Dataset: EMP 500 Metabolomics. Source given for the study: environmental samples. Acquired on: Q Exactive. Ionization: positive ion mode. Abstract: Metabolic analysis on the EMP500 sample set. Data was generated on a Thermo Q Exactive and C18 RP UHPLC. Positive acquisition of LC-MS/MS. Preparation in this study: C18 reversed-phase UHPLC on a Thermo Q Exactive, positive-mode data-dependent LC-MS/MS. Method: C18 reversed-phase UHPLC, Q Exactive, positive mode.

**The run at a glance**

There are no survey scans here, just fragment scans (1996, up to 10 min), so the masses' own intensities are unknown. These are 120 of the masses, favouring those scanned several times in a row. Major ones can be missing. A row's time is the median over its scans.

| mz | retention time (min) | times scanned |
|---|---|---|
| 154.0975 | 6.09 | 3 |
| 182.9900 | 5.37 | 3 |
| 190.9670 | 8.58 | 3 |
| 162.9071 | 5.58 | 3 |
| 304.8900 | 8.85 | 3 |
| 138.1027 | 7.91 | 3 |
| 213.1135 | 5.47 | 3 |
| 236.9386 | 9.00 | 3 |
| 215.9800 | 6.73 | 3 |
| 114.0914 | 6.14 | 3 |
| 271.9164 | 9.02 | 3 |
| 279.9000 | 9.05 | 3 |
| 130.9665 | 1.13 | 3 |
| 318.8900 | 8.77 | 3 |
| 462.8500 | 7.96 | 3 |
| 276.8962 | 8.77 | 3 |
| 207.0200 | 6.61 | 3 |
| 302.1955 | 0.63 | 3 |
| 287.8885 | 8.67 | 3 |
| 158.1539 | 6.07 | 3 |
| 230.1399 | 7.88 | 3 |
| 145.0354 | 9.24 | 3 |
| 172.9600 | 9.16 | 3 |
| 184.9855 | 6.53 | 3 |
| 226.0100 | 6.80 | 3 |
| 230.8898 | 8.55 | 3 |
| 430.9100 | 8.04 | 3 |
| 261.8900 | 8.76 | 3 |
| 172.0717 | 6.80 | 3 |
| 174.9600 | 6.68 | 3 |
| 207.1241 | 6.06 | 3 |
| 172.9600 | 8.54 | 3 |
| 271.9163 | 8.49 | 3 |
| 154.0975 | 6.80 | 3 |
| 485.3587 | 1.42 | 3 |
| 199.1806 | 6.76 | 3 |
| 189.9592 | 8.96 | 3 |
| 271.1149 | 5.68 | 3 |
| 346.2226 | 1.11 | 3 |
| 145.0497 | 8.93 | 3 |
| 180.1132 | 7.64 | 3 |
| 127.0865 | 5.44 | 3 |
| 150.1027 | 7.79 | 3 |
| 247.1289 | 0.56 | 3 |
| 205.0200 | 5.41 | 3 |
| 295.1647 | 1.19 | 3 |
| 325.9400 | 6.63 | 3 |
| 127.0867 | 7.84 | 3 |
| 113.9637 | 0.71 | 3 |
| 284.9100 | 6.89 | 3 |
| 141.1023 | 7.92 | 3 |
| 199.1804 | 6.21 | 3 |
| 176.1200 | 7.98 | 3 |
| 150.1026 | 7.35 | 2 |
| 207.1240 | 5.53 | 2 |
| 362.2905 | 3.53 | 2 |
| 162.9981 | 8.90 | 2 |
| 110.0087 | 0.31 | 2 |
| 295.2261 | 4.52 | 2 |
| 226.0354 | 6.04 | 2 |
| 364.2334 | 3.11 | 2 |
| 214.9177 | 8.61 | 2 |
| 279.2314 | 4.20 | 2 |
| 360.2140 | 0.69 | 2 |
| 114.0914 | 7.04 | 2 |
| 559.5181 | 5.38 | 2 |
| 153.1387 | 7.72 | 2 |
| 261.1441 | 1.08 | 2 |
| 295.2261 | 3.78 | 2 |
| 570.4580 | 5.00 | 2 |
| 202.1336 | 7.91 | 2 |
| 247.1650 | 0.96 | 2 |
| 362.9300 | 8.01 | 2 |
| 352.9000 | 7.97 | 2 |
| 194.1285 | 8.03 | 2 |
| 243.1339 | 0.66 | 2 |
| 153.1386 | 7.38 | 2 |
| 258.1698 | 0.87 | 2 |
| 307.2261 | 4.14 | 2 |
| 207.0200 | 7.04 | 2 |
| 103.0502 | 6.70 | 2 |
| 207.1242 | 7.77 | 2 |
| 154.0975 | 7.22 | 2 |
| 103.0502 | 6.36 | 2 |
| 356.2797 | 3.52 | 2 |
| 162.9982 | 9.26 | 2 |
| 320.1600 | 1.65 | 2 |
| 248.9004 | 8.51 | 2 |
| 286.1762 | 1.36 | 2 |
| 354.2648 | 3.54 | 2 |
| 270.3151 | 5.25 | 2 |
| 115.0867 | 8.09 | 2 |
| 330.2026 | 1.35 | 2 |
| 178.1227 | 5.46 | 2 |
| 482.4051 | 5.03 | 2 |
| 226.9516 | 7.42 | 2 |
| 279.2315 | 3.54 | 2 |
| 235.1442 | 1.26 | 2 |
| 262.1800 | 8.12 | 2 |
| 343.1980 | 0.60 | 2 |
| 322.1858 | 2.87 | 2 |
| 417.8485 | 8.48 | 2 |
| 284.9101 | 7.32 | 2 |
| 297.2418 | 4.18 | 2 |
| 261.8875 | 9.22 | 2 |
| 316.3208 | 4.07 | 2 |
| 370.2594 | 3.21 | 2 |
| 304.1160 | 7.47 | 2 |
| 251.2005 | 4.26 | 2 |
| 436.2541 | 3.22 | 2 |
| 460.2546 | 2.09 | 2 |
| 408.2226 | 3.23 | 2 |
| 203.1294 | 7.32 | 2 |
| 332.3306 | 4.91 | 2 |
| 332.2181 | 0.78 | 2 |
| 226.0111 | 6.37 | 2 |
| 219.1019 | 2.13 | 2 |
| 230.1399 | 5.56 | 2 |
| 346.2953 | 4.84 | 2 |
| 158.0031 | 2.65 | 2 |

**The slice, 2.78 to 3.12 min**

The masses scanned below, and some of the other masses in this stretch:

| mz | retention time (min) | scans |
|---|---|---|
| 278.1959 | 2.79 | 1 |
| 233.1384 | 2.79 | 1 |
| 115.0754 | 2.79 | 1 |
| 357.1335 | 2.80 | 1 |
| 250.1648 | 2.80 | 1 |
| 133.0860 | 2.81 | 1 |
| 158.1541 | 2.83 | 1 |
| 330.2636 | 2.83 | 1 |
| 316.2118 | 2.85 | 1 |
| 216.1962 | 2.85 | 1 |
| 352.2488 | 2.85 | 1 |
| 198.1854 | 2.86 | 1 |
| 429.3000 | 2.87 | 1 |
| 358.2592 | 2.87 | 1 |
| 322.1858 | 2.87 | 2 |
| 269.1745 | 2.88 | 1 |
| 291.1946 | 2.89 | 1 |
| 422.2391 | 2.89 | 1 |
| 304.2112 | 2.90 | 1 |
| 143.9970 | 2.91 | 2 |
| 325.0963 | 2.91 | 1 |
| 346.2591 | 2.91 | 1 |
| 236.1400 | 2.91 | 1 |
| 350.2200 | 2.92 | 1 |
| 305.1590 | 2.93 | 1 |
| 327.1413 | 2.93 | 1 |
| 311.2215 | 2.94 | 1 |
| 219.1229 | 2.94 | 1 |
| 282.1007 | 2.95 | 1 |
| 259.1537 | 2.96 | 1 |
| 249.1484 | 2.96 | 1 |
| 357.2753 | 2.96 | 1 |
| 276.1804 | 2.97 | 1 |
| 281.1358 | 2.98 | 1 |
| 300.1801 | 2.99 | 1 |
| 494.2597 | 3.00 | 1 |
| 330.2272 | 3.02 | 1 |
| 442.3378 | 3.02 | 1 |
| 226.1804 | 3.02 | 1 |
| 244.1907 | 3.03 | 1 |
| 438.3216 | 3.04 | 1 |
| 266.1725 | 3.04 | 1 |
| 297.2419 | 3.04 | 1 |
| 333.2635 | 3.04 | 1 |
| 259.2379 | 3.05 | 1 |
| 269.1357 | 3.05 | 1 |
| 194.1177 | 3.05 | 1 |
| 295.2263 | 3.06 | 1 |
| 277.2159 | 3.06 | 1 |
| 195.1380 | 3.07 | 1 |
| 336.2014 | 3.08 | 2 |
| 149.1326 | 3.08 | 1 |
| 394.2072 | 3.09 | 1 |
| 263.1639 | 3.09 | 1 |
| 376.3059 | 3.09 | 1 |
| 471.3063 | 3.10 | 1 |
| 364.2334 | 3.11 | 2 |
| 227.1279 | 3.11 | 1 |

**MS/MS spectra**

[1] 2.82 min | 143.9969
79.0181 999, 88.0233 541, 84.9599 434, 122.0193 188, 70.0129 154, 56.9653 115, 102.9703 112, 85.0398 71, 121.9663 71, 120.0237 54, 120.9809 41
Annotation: Fragments with one fitting formula: 79.0181 C5H3O+. Formula: undetermined. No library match.

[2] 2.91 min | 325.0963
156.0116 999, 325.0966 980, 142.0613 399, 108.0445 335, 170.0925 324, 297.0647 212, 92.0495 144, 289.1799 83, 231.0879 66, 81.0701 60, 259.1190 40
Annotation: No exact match. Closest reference: sulfacytine, CCn1ccc(NS(=O)(=O)c2ccc(N)cc2)nc1=O ([M+H]+ 295.0859), shifted by +30.0106 (+CH2O). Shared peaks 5, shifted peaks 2. Ion C13H17N4O4S+, neutral C13H16N4O4S. Treat the relationship as a lead only.
Peaks: m/z 325.0966 C13H17N4O4S+ (precursor) | m/z 170.0925 C7H12N3O2+ | m/z 156.0116 C6H6NO2S+ | m/z 142.0613 C5H8N3O2+ | m/z 108.0445 C6H6NO+ | m/z 92.0495 C6H6N+

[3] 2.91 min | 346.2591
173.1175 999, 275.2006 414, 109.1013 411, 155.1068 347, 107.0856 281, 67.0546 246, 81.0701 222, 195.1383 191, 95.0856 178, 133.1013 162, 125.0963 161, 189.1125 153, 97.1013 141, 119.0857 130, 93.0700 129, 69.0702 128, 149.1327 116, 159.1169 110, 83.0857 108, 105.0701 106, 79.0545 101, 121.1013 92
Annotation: C18H36NO5+; most likely C18H32O5 as [M+NH4]+. No structure assigned. Likely class: Fatty Acyls.
Peaks: m/z 275.2006 C18H27O2+ | m/z 189.1125 C9H17O4+ | m/z 173.1175 C9H17O3+ | m/z 159.1169 C12H15+ | m/z 155.1068 C9H15O2+ | m/z 149.1327 C11H17+ | m/z 133.1013 C10H13+ | m/z 125.0963 C8H13O+ | m/z 121.1013 C9H13+ | m/z 119.0857 C9H11+ | m/z 109.1013 C8H13+ | m/z 107.0856 C8H11+ | m/z 105.0701 C8H9+ | m/z 97.1013 C7H13+ | m/z 95.0856 C7H11+ | m/z 93.0700 C7H9+ | m/z 83.0857 C6H11+ | m/z 81.0701 C6H9+ | m/z 79.0545 C6H7+ | m/z 69.0702 C5H9+ | m/z 67.0546 C5H7+

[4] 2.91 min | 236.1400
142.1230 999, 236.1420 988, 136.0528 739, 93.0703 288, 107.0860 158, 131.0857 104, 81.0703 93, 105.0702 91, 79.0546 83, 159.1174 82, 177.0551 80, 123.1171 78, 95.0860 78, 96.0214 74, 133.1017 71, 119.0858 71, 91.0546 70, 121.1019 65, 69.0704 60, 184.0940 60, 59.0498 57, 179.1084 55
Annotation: Best ion formula, uncertain: C11H23ClNO2+. A better scan would help confirm this.
Ranked candidates for C11H22ClNO2 [M+H]+: CC1(C)CC(O)CC(C)(C)N1OCCCl (in silico) 12% | not listed 88%
Peaks: m/z 236.1420 C11H23ClNO2+ (precursor) | m/z 142.1230 C8H16NO+ (loss of C3H7ClO) | m/z 136.0528 C5H11ClNO+ | m/z 123.1171 C9H15+ | m/z 121.1019 C9H13+ | m/z 119.0858 C9H11+ | m/z 107.0860 C8H11+ | m/z 105.0702 C8H9+ | m/z 96.0214 C2H7ClNO+ | m/z 95.0860 C7H11+ | m/z 93.0703 C7H9+ | m/z 91.0546 C7H7+ | m/z 81.0703 C6H9+ | m/z 79.0546 C6H7+ | m/z 69.0704 C5H9+ | m/z 59.0498 C3H7O+

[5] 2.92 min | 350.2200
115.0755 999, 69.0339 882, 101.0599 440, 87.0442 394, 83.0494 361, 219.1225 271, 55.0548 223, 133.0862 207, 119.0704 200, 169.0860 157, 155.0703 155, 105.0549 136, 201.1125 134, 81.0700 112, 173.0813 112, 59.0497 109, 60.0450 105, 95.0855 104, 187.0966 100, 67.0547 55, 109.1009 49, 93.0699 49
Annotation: C16H32NO7+; most likely C16H28O7 as [M+NH4]+. No structure assigned.
Peaks: m/z 219.1225 C10H19O5+ | m/z 201.1125 C10H17O4+ | m/z 187.0966 C9H15O4+ | m/z 173.0813 C8H13O4+ | m/z 169.0860 C9H13O3+ | m/z 155.0703 C8H11O3+ | m/z 133.0862 C6H13O3+ | m/z 119.0704 C5H11O3+ | m/z 115.0755 C6H11O2+ | m/z 109.1009 C8H13+ | m/z 105.0549 C4H9O3+ | m/z 101.0599 C5H9O2+ | m/z 95.0855 C7H11+ | m/z 93.0699 C7H9+ | m/z 87.0442 C4H7O2+ | m/z 83.0494 C5H7O+ | m/z 81.0700 C6H9+ | m/z 69.0339 C4H5O+ | m/z 67.0547 C5H7+ | m/z 59.0497 C3H7O+ | m/z 55.0548 C4H7+

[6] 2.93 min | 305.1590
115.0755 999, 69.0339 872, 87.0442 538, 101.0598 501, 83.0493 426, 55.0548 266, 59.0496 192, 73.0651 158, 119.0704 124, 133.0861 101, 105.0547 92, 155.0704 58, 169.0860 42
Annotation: C14H25O7+; most likely C14H24O7 as [M+H]+. No structure assigned.
Peaks: m/z 169.0860 C9H13O3+ | m/z 155.0704 C8H11O3+ | m/z 133.0861 C6H13O3+ | m/z 119.0704 C5H11O3+ | m/z 115.0755 C6H11O2+ | m/z 105.0547 C4H9O3+ | m/z 101.0598 C5H9O2+ | m/z 87.0442 C4H7O2+ | m/z 83.0493 C5H7O+ | m/z 73.0651 C4H9O+ | m/z 69.0339 C4H5O+ | m/z 59.0496 C3H7O+ | m/z 55.0548 C4H7+

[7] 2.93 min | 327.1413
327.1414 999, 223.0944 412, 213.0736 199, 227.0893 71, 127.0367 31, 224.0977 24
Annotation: Appears at about the same time as scan 6, and the two masses fit one molecule, C14H24O7, as [M+H]+ there and [M+Na]+ here. So this ion is probably C14H24NaO7+.
Ranked candidates for C14H24O7 [M+Na]+: CCOC(=O)CC(C)OC(=O)CC(C)OC(=O)CC(C)O 23% | 6-[4-(4-hydroxybutanoyloxy)butanoyloxy]hexanoic acid, O=C(O)CCCCCOC(=O)CCCOC(=O)CCCO 3% | not listed 74%
Peaks: m/z 327.1414 C14H24NaO7+ (precursor) | m/z 227.0893 C9H16NaO5+ | m/z 223.0944 C10H16NaO4+ | m/z 213.0736 C8H14NaO5+ | m/z 127.0367 C4H8NaO3+

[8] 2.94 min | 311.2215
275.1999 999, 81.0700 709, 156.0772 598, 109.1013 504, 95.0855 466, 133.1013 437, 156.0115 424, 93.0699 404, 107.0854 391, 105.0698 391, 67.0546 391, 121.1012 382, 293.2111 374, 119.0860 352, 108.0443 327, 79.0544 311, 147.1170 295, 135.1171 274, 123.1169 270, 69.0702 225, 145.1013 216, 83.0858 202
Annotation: Appears at about the same time as scan 3, and the two masses fit one molecule, C18H32O5, as [M+NH4]+ there and [M+H-H2O]+ here. That would make the ion C18H31O4+.
Peaks: m/z 293.2111 C18H29O3+ (loss of H2O) | m/z 275.1999 C18H27O2+ (loss of 2 H2O) | m/z 147.1170 C11H15+ | m/z 145.1013 C11H13+ | m/z 135.1171 C10H15+ | m/z 133.1013 C10H13+ | m/z 123.1169 C9H15+ | m/z 121.1012 C9H13+ | m/z 119.0860 C9H11+ | m/z 109.1013 C8H13+ | m/z 107.0854 C8H11+ | m/z 105.0698 C8H9+ | m/z 95.0855 C7H11+ | m/z 93.0699 C7H9+ | m/z 83.0858 C6H11+ | m/z 81.0700 C6H9+ | m/z 79.0544 C6H7+ | m/z 69.0702 C5H9+ | m/z 67.0546 C5H7+

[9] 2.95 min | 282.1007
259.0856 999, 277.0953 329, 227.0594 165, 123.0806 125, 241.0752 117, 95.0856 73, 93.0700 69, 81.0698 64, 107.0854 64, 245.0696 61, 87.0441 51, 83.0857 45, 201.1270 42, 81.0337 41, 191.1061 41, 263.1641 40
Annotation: Fragments with one fitting formula: 107.0854 C8H11+, 95.0856 C7H11+, 93.0700 C7H9+, 87.0441 C4H7O2+, 81.0698 C6H9+. Formula: undetermined. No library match.

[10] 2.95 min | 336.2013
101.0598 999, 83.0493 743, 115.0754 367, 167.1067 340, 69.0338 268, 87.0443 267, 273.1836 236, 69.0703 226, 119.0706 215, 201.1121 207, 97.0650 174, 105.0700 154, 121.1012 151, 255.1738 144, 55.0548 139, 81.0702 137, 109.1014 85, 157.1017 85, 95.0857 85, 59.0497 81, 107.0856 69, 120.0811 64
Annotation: C15H30NO7+; most likely C15H26O7 as [M+NH4]+. No structure assigned.
Peaks: m/z 201.1121 C10H17O4+ | m/z 167.1067 C10H15O2+ | m/z 157.1017 C12H13+ | m/z 121.1012 C9H13+ | m/z 119.0706 C5H11O3+ | m/z 115.0754 C6H11O2+ | m/z 109.1014 C8H13+ | m/z 107.0856 C8H11+ | m/z 105.0700 C8H9+ | m/z 101.0598 C5H9O2+ | m/z 97.0650 C6H9O+ | m/z 95.0857 C7H11+ | m/z 87.0443 C4H7O2+ | m/z 83.0493 C5H7O+ | m/z 81.0702 C6H9+ | m/z 69.0703 C5H9+ | m/z 69.0338 C4H5O+ | m/z 59.0497 C3H7O+ | m/z 55.0548 C4H7+

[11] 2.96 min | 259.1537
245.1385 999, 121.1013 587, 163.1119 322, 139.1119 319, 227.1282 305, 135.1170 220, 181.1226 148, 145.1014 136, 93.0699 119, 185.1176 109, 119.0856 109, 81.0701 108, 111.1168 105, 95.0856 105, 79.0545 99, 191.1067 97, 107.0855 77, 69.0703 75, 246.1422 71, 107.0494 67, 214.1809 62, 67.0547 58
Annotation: C13H23O5+; most likely C13H22O5 as [M+H]+. No structure assigned.
Peaks: m/z 245.1385 C12H21O5+ (loss of CH2) | m/z 227.1282 C12H19O4+ (loss of CH4O) | m/z 191.1067 C12H15O2+ | m/z 185.1176 C10H17O3+ (loss of C3H6O2) | m/z 181.1226 C11H17O2+ (loss of C2H6O3) | m/z 163.1119 C11H15O+ | m/z 145.1014 C11H13+ | m/z 139.1119 C9H15O+ | m/z 135.1170 C10H15+ | m/z 121.1013 C9H13+ | m/z 119.0856 C9H11+ | m/z 111.1168 C8H15+ | m/z 107.0855 C8H11+ | m/z 107.0494 C7H7O+ | m/z 95.0856 C7H11+ | m/z 93.0699 C7H9+ | m/z 81.0701 C6H9+ | m/z 79.0545 C6H7+ | m/z 69.0703 C5H9+ | m/z 67.0547 C5H7+

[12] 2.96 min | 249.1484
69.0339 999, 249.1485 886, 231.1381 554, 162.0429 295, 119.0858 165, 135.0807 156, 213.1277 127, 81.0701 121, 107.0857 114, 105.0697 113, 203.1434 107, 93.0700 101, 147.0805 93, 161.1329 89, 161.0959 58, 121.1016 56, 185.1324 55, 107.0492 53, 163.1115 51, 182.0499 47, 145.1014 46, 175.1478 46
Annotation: Ion formula C15H21O3+; adduct and structure open. Likely class: Prenol lipids.
Peaks: m/z 249.1485 C15H21O3+ (precursor) | m/z 231.1381 C15H19O2+ (loss of H2O) | m/z 213.1277 C15H17O+ (loss of 2 H2O) | m/z 203.1434 C14H19O+ (loss of CH2O2) | m/z 185.1324 C14H17+ (loss of CH2O2 + H2O) | m/z 175.1478 C13H19+ (loss of C2H2O3) | m/z 163.1115 C11H15O+ (loss of C4H6O2) | m/z 161.1329 C12H17+ (loss of C3H4O3) | m/z 161.0959 C11H13O+ (loss of C4H8O2) | m/z 147.0805 C10H11O+ | m/z 145.1014 C11H13+ | m/z 135.0807 C9H11O+ | m/z 121.1016 C9H13+ | m/z 119.0858 C9H11+ | m/z 107.0857 C8H11+ | m/z 107.0492 C7H7O+ | m/z 105.0697 C8H9+ | m/z 93.0700 C7H9+ | m/z 81.0701 C6H9+ | m/z 69.0339 C4H5O+

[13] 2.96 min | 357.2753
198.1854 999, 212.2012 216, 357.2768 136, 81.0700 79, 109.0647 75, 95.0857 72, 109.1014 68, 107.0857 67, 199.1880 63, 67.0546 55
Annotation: Ranked ion formulas (unconfirmed): C19H37N2O4+ 0.52. The first would be C19H36N2O4 as [M+H]+. If C19H37N2O4+: assigned ions: 212.2012 C13H26NO+, 198.1854 C12H24NO+, 109.1014 C8H13+, 109.0647 C7H9O+, 107.0857 C8H11+, 95.0857 C7H11+, 81.0700 C6H9+, 67.0546 C5H7+. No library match.

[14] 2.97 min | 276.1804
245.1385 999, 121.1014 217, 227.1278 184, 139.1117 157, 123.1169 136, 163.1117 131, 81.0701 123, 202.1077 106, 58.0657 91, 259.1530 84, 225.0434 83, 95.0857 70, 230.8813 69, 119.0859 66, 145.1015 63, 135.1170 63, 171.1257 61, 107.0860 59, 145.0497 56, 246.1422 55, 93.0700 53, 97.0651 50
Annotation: Appears at about the same time as scan 11, and together they fit one molecule, C13H22O5, as [M+H]+ there and [M+NH4]+ here. So this ion is probably C13H26NO5+.
Peaks: m/z 259.1530 C13H23O5+ (loss of NH3) | m/z 245.1385 C12H21O5+ (loss of CH5N) | m/z 227.1278 C12H19O4+ | m/z 202.1077 C9H16NO4+ (loss of C4H10O) | m/z 163.1117 C11H15O+ | m/z 145.1015 C11H13+ | m/z 145.0497 C6H9O4+ | m/z 139.1117 C9H15O+ | m/z 135.1170 C10H15+ | m/z 123.1169 C9H15+ | m/z 121.1014 C9H13+ | m/z 119.0859 C9H11+ | m/z 107.0860 C8H11+ | m/z 97.0651 C6H9O+ | m/z 95.0857 C7H11+ | m/z 93.0700 C7H9+ | m/z 81.0701 C6H9+

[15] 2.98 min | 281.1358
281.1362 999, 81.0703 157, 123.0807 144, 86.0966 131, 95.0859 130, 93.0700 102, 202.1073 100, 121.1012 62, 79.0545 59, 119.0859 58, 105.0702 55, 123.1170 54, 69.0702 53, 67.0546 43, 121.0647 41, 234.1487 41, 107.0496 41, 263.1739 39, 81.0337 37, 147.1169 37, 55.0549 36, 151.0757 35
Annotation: Appears at about the same time as scan 11, and the two masses fit one molecule, C13H22O5, as [M+H]+ there and [M+Na]+ here. From this scan alone: Fragments with one fitting formula: 123.1170 C9H15+, 123.0807 C8H11O+, 121.1012 C9H13+, 119.0859 C9H11+, 105.0702 C8H9+, 95.0859 C7H11+, 93.0700 C7H9+, 86.0966 C5H12N+, 81.0703 C6H9+, 81.0337 C5H5O+, 79.0545 C6H7+, 69.0702 C5H9+, 67.0546 C5H7+, 55.0549 C4H7+. Often a marker: 86.0966 (leucine or isoleucine immonium); isomers are possible. Formula: undetermined. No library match.

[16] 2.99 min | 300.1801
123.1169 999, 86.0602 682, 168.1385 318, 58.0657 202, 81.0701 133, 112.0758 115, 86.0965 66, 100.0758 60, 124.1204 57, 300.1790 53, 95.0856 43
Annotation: Ion formula C15H26NO5+; adduct and structure open.
Peaks: m/z 300.1790 C15H26NO5+ (precursor) | m/z 168.1385 C10H18NO+ | m/z 123.1169 C9H15+ | m/z 112.0758 C6H10NO+ | m/z 100.0758 C5H10NO+ | m/z 95.0856 C7H11+ | m/z 86.0965 C5H12N+ | m/z 86.0602 C4H8NO+ | m/z 81.0701 C6H9+ | m/z 58.0657 C3H8N+

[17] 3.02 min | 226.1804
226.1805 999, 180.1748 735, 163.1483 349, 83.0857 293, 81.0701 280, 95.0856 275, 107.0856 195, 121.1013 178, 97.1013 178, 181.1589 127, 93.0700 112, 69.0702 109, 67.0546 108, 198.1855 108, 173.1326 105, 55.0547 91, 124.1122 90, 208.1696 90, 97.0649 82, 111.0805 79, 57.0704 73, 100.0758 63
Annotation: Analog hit: FA 13:1;O2 | [M+H-H2O]+ | delta -0.9840 | +HN -O. (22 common, 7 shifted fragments) That gives C13H24NO2+. Most simply O replaced by NH (such as acid to amide), position undetermined. The scaffold is a hypothesis.
Peaks: m/z 226.1805 C13H24NO2+ (precursor) | m/z 181.1589 C12H21O+ (loss of CH3NO) | m/z 180.1748 C12H22N+ (loss of CH2O2) | m/z 163.1483 C12H19+ (loss of CH5NO2) | m/z 124.1122 C8H14N+ | m/z 121.1013 C9H13+ | m/z 111.0805 C7H11O+ | m/z 107.0856 C8H11+ | m/z 100.0758 C5H10NO+ | m/z 97.1013 C7H13+ | m/z 97.0649 C6H9O+ | m/z 95.0856 C7H11+ | m/z 93.0700 C7H9+ | m/z 83.0857 C6H11+ | m/z 81.0701 C6H9+ | m/z 69.0702 C5H9+ | m/z 67.0546 C5H7+ | m/z 57.0704 C4H9+ | m/z 55.0547 C4H7+

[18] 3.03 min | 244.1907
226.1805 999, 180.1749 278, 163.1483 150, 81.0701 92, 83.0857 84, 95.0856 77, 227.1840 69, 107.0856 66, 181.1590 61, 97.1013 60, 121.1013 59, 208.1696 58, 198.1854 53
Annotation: C13H26NO3+; most likely C13H25NO3 as [M+H]+. No structure assigned. Likely class: Fatty Acyls.
Ranked candidates for C13H25NO3 [M+H]+: 13-amino-13-oxotridecanoic acid, NC(=O)CCCCCCCCCCCC(=O)O (in silico) 21% | not listed 79%
Peaks: m/z 226.1805 C13H24NO2+ (loss of H2O) | m/z 208.1696 C13H22NO+ (loss of 2 H2O) | m/z 198.1854 C12H24NO+ (loss of CH2O2) | m/z 181.1590 C12H21O+ (loss of CH5NO2) | m/z 180.1749 C12H22N+ (loss of CH2O2 + H2O) | m/z 163.1483 C12H19+ | m/z 121.1013 C9H13+ | m/z 107.0856 C8H11+ | m/z 97.1013 C7H13+ | m/z 95.0856 C7H11+ | m/z 83.0857 C6H11+ | m/z 81.0701 C6H9+

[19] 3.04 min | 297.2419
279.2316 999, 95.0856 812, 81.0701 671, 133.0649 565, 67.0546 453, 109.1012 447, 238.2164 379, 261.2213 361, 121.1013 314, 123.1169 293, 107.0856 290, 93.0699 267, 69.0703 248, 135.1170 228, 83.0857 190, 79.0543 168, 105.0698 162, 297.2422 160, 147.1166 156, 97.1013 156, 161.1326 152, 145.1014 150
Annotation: Ion formula C18H33O3+; adduct and structure open.
Peaks: m/z 297.2422 C18H33O3+ (precursor) | m/z 279.2316 C18H31O2+ (loss of H2O) | m/z 261.2213 C18H29O+ (loss of 2 H2O) | m/z 161.1326 C12H17+ | m/z 147.1166 C11H15+ | m/z 145.1014 C11H13+ | m/z 135.1170 C10H15+ | m/z 133.0649 C9H9O+ | m/z 123.1169 C9H15+ | m/z 121.1013 C9H13+ | m/z 109.1012 C8H13+ | m/z 107.0856 C8H11+ | m/z 105.0698 C8H9+ | m/z 97.1013 C7H13+ | m/z 95.0856 C7H11+ | m/z 93.0699 C7H9+ | m/z 83.0857 C6H11+ | m/z 81.0701 C6H9+ | m/z 79.0543 C6H7+ | m/z 69.0703 C5H9+ | m/z 67.0546 C5H7+

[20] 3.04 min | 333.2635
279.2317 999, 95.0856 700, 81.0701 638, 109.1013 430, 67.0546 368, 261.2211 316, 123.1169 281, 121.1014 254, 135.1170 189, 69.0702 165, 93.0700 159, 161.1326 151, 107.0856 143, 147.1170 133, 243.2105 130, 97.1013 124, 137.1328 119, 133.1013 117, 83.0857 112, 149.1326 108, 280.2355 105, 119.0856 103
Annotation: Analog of 13,14-dihydro Prostaglandin F1-alpha (CCCCCC(O)CCC1C(O)CC(O)C1CCCCCCC(=O)O); mass difference -26.0157, -C2H2. (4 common, 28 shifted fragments) That gives C18H36O5 ([M+H]+). Reads as C2H2 fewer. The link is tentative.
Peaks: m/z 279.2317 C18H31O2+ (loss of 3 H2O) | m/z 261.2211 C18H29O+ | m/z 243.2105 C18H27+ | m/z 161.1326 C12H17+ | m/z 149.1326 C11H17+ | m/z 147.1170 C11H15+ | m/z 137.1328 C10H17+ | m/z 135.1170 C10H15+ | m/z 133.1013 C10H13+ | m/z 123.1169 C9H15+ | m/z 121.1014 C9H13+ | m/z 119.0856 C9H11+ | m/z 109.1013 C8H13+ | m/z 107.0856 C8H11+ | m/z 97.1013 C7H13+ | m/z 95.0856 C7H11+ | m/z 93.0700 C7H9+ | m/z 83.0857 C6H11+ | m/z 81.0701 C6H9+ | m/z 69.0702 C5H9+ | m/z 67.0546 C5H7+

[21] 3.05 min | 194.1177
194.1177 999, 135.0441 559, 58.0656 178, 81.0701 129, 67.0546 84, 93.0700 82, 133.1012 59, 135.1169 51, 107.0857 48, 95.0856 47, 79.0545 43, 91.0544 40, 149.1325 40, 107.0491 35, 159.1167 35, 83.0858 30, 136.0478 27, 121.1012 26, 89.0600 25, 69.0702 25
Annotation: Ion formula C11H16NO2+; adduct and structure open.
Peaks: m/z 194.1177 C11H16NO2+ (precursor) | m/z 135.1169 C10H15+ (loss of CHNO2) | m/z 135.0441 C8H7O2+ (loss of C3H9N) | m/z 133.1012 C10H13+ (loss of CH3NO2) | m/z 121.1012 C9H13+ (loss of C2H3NO2) | m/z 107.0857 C8H11+ (loss of C3H5NO2) | m/z 107.0491 C7H7O+ (loss of C4H9NO) | m/z 95.0856 C7H11+ (loss of C4H5NO2) | m/z 93.0700 C7H9+ | m/z 91.0544 C7H7+ | m/z 83.0858 C6H11+ | m/z 81.0701 C6H9+ | m/z 79.0545 C6H7+ | m/z 69.0702 C5H9+ | m/z 67.0546 C5H7+ | m/z 58.0656 C3H8N+

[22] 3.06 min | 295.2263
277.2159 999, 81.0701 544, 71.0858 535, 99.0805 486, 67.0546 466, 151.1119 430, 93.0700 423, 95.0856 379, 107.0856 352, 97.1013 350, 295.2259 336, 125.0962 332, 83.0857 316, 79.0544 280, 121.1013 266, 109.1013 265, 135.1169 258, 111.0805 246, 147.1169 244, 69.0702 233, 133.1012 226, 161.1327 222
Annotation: Ion formula C18H31O3+; adduct and structure open.
Peaks: m/z 295.2259 C18H31O3+ (precursor) | m/z 277.2159 C18H29O2+ (loss of H2O) | m/z 161.1327 C12H17+ | m/z 151.1119 C10H15O+ | m/z 147.1169 C11H15+ | m/z 135.1169 C10H15+ | m/z 133.1012 C10H13+ | m/z 125.0962 C8H13O+ | m/z 121.1013 C9H13+ | m/z 111.0805 C7H11O+ | m/z 109.1013 C8H13+ | m/z 107.0856 C8H11+ | m/z 99.0805 C6H11O+ | m/z 97.1013 C7H13+ | m/z 95.0856 C7H11+ | m/z 93.0700 C7H9+ | m/z 83.0857 C6H11+ | m/z 81.0701 C6H9+ | m/z 79.0544 C6H7+ | m/z 71.0858 C5H11+ | m/z 69.0702 C5H9+ | m/z 67.0546 C5H7+

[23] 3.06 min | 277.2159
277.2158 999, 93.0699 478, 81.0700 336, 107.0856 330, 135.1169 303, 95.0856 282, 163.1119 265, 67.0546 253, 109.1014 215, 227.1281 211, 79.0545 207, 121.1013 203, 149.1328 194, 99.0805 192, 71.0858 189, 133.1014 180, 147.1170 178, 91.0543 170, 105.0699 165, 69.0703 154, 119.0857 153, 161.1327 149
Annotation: Ion formula C18H29O2+; adduct and structure open.
Peaks: m/z 277.2158 C18H29O2+ (precursor) | m/z 163.1119 C11H15O+ | m/z 161.1327 C12H17+ | m/z 149.1328 C11H17+ | m/z 147.1170 C11H15+ | m/z 135.1169 C10H15+ | m/z 133.1014 C10H13+ | m/z 121.1013 C9H13+ | m/z 119.0857 C9H11+ | m/z 109.1014 C8H13+ | m/z 107.0856 C8H11+ | m/z 105.0699 C8H9+ | m/z 99.0805 C6H11O+ | m/z 95.0856 C7H11+ | m/z 93.0699 C7H9+ | m/z 91.0543 C7H7+ | m/z 81.0700 C6H9+ | m/z 79.0545 C6H7+ | m/z 71.0858 C5H11+ | m/z 69.0703 C5H9+ | m/z 67.0546 C5H7+

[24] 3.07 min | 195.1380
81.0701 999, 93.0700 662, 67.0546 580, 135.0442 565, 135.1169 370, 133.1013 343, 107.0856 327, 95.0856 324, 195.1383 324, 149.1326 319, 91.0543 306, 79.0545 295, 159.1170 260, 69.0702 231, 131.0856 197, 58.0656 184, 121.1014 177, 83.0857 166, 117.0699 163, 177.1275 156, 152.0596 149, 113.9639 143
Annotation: Ion formula C12H19O2+; adduct and structure open.
Peaks: m/z 195.1383 C12H19O2+ (precursor) | m/z 177.1275 C12H17O+ (loss of H2O) | m/z 159.1170 C12H15+ (loss of 2 H2O) | m/z 149.1326 C11H17+ (loss of CH2O2) | m/z 135.1169 C10H15+ (loss of C2H4O2) | m/z 133.1013 C10H13+ (loss of C2H6O2) | m/z 131.0856 C10H11+ | m/z 121.1014 C9H13+ (loss of C3H6O2) | m/z 117.0699 C9H9+ | m/z 107.0856 C8H11+ (loss of C4H8O2) | m/z 95.0856 C7H11+ | m/z 93.0700 C7H9+ | m/z 91.0543 C7H7+ | m/z 83.0857 C6H11+ | m/z 81.0701 C6H9+ | m/z 79.0545 C6H7+ | m/z 69.0702 C5H9+ | m/z 67.0546 C5H7+

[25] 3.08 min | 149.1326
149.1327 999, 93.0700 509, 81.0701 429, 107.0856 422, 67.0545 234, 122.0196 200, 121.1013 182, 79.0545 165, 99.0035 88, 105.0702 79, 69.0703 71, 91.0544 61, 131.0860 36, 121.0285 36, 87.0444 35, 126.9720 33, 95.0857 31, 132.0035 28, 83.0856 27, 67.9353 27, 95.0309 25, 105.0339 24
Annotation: Ion formula C11H17+; adduct and structure open.
Peaks: m/z 149.1327 C11H17+ (precursor) | m/z 121.1013 C9H13+ (loss of C2H4) | m/z 107.0856 C8H11+ (loss of C3H6) | m/z 105.0702 C8H9+ (loss of C3H8) | m/z 95.0857 C7H11+ (loss of C4H6) | m/z 93.0700 C7H9+ (loss of C4H8) | m/z 91.0544 C7H7+ (loss of C4H10) | m/z 83.0856 C6H11+ (loss of C5H6) | m/z 81.0701 C6H9+ (loss of C5H8) | m/z 79.0545 C6H7+ (loss of C5H10) | m/z 69.0703 C5H9+ (loss of C6H8) | m/z 67.0545 C5H7+ (loss of C6H10)

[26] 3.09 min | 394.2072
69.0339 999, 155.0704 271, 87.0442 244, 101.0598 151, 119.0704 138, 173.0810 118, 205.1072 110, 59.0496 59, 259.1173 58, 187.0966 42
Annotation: C17H32NO9+; most likely C17H28O9 as [M+NH4]+. No structure assigned. Likely class: Carboxylic acids and derivatives.
Ranked candidates for C17H28O9 [M+NH4]+: COC(=O)CC(C)OC(=O)CC(C)OC(=O)CC(C)OC(=O)CC(C)O (in silico) 18% | not listed 82%
Peaks: m/z 259.1173 C12H19O6+ | m/z 205.1072 C9H17O5+ | m/z 187.0966 C9H15O4+ | m/z 173.0810 C8H13O4+ | m/z 155.0704 C8H11O3+ | m/z 119.0704 C5H11O3+ | m/z 101.0598 C5H9O2+ | m/z 87.0442 C4H7O2+ | m/z 69.0339 C4H5O+ | m/z 59.0496 C3H7O+

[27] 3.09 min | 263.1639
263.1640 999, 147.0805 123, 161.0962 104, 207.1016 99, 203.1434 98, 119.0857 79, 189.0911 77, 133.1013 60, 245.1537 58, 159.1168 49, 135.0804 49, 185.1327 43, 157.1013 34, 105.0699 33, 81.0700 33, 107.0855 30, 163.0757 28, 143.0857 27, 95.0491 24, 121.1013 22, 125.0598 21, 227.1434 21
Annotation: Ion formula C16H23O3+; adduct and structure open.
Peaks: m/z 263.1640 C16H23O3+ (precursor) | m/z 245.1537 C16H21O2+ (loss of H2O) | m/z 227.1434 C16H19O+ (loss of 2 H2O) | m/z 207.1016 C12H15O3+ (loss of C4H8) | m/z 203.1434 C14H19O+ (loss of C2H4O2) | m/z 189.0911 C12H13O2+ (loss of C4H10O) | m/z 185.1327 C14H17+ (loss of C2H6O3) | m/z 163.0757 C10H11O2+ | m/z 161.0962 C11H13O+ | m/z 159.1168 C12H15+ | m/z 157.1013 C12H13+ | m/z 147.0805 C10H11O+ | m/z 143.0857 C11H11+ | m/z 135.0804 C9H11O+ | m/z 133.1013 C10H13+ | m/z 125.0598 C7H9O2+ | m/z 121.1013 C9H13+ | m/z 119.0857 C9H11+ | m/z 107.0855 C8H11+ | m/z 105.0699 C8H9+ | m/z 95.0491 C6H7O+ | m/z 81.0700 C6H9+

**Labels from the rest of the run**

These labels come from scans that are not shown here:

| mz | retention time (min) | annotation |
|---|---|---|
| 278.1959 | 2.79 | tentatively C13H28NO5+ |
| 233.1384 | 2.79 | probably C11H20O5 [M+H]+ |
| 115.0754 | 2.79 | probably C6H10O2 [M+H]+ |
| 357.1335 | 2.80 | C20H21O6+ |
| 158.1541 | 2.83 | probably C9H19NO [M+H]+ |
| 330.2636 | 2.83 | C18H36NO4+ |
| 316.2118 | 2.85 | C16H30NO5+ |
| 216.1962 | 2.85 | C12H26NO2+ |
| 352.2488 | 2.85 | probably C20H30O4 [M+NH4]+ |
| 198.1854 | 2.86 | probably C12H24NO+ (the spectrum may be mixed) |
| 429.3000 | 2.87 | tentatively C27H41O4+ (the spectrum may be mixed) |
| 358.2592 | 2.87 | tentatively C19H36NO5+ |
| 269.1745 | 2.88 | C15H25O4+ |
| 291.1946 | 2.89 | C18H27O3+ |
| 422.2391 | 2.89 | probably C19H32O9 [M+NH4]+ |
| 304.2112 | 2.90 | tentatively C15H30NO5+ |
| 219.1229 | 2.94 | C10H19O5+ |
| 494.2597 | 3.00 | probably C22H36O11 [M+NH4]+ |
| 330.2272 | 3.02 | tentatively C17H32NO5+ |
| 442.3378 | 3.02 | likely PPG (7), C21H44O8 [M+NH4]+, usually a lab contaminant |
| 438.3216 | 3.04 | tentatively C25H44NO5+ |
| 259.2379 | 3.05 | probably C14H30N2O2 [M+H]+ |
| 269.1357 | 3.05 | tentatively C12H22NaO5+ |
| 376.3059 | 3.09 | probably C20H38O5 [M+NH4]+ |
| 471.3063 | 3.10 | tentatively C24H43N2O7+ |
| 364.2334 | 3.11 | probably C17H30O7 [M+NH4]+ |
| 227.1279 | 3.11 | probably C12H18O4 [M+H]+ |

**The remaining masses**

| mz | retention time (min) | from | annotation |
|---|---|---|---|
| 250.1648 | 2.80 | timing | probably [M+NH4]+ of the molecule that gives 233.1384 (C11H20O5) |
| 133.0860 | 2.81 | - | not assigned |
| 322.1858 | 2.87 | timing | probably [M+NH4]+ of the molecule that gives 305.1590 (C14H24O7) |
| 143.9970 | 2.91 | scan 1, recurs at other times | not assigned (perhaps background, or a peak's tail) |
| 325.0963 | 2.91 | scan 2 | probably C13H16N4O4S [M+H]+ |
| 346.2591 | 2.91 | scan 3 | probably C18H32O5 [M+NH4]+ |
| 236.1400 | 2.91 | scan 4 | tentatively C11H23ClNO2+ |
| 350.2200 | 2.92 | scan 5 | probably C16H28O7 [M+NH4]+ |
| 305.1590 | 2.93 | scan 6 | probably C14H24O7 [M+H]+ |
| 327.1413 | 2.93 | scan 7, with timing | probably [M+Na]+ of the molecule that gives 305.1590 (C14H24O7) |
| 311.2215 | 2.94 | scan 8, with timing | probably [M+H-H2O]+ of the molecule that gives 346.2591 (C18H32O5) |
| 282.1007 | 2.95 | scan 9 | not assigned |
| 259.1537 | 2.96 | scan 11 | probably C13H22O5 [M+H]+ |
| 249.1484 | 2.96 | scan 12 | C15H21O3+ |
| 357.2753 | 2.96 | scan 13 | not assigned |
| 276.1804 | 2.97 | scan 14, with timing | probably [M+NH4]+ of the molecule that gives 259.1537 (C13H22O5) |
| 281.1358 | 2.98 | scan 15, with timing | probably [M+Na]+ of the molecule that gives 259.1537 (C13H22O5) |
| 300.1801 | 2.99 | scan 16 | C15H26NO5+ |
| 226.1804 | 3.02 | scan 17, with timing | probably [M+H-H2O]+ of the molecule that gives 244.1907 (C13H25NO3) |
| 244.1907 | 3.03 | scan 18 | probably C13H25NO3 [M+H]+ |
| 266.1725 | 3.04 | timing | probably [M+Na]+ of the molecule that gives 244.1907 (C13H25NO3) |
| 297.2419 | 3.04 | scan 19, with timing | probably [M+H-2H2O]+ of the molecule that gives 333.2635 (C18H36O5) |
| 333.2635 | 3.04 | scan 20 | probably C18H36O5 [M+H]+ |
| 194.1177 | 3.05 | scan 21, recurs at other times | C11H16NO2+ (perhaps background, or a peak's tail) |
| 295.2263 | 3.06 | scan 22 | C18H31O3+ |
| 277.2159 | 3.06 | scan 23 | C18H29O2+ |
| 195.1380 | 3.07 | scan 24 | C12H19O2+ |
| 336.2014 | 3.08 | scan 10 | probably C15H26O7 [M+NH4]+ |
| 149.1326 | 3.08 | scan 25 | C11H17+ |
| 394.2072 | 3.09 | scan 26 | probably C17H28O9 [M+NH4]+ |
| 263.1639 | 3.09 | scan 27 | C16H23O3+ |

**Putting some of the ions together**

- At 2.79 min, 2 masses probably come from one molecule, C11H20O5: 233.1384 [M+H]+ and 250.1648 [M+NH4]+.
- At 2.91 min, 2 masses probably come from one molecule, C18H32O5: 346.2591 [M+NH4]+ and 311.2215 [M+H-H2O]+.
- At 2.93 min, 3 masses probably come from one molecule, C14H24O7: 305.1590 [M+H]+, 327.1413 [M+Na]+ and 322.1858 [M+NH4]+.
- At 2.96 min, 3 masses probably come from one molecule, C13H22O5: 259.1537 [M+H]+, 281.1358 [M+Na]+ and 276.1804 [M+NH4]+.
- At 3.03 min, 3 masses probably come from one molecule, C13H25NO3: 244.1907 [M+H]+, 266.1725 [M+Na]+ and 226.1804 [M+H-H2O]+.
- At 3.04 min, 2 masses probably come from one molecule, C18H36O5: 333.2635 [M+H]+ and 297.2419 [M+H-2H2O]+.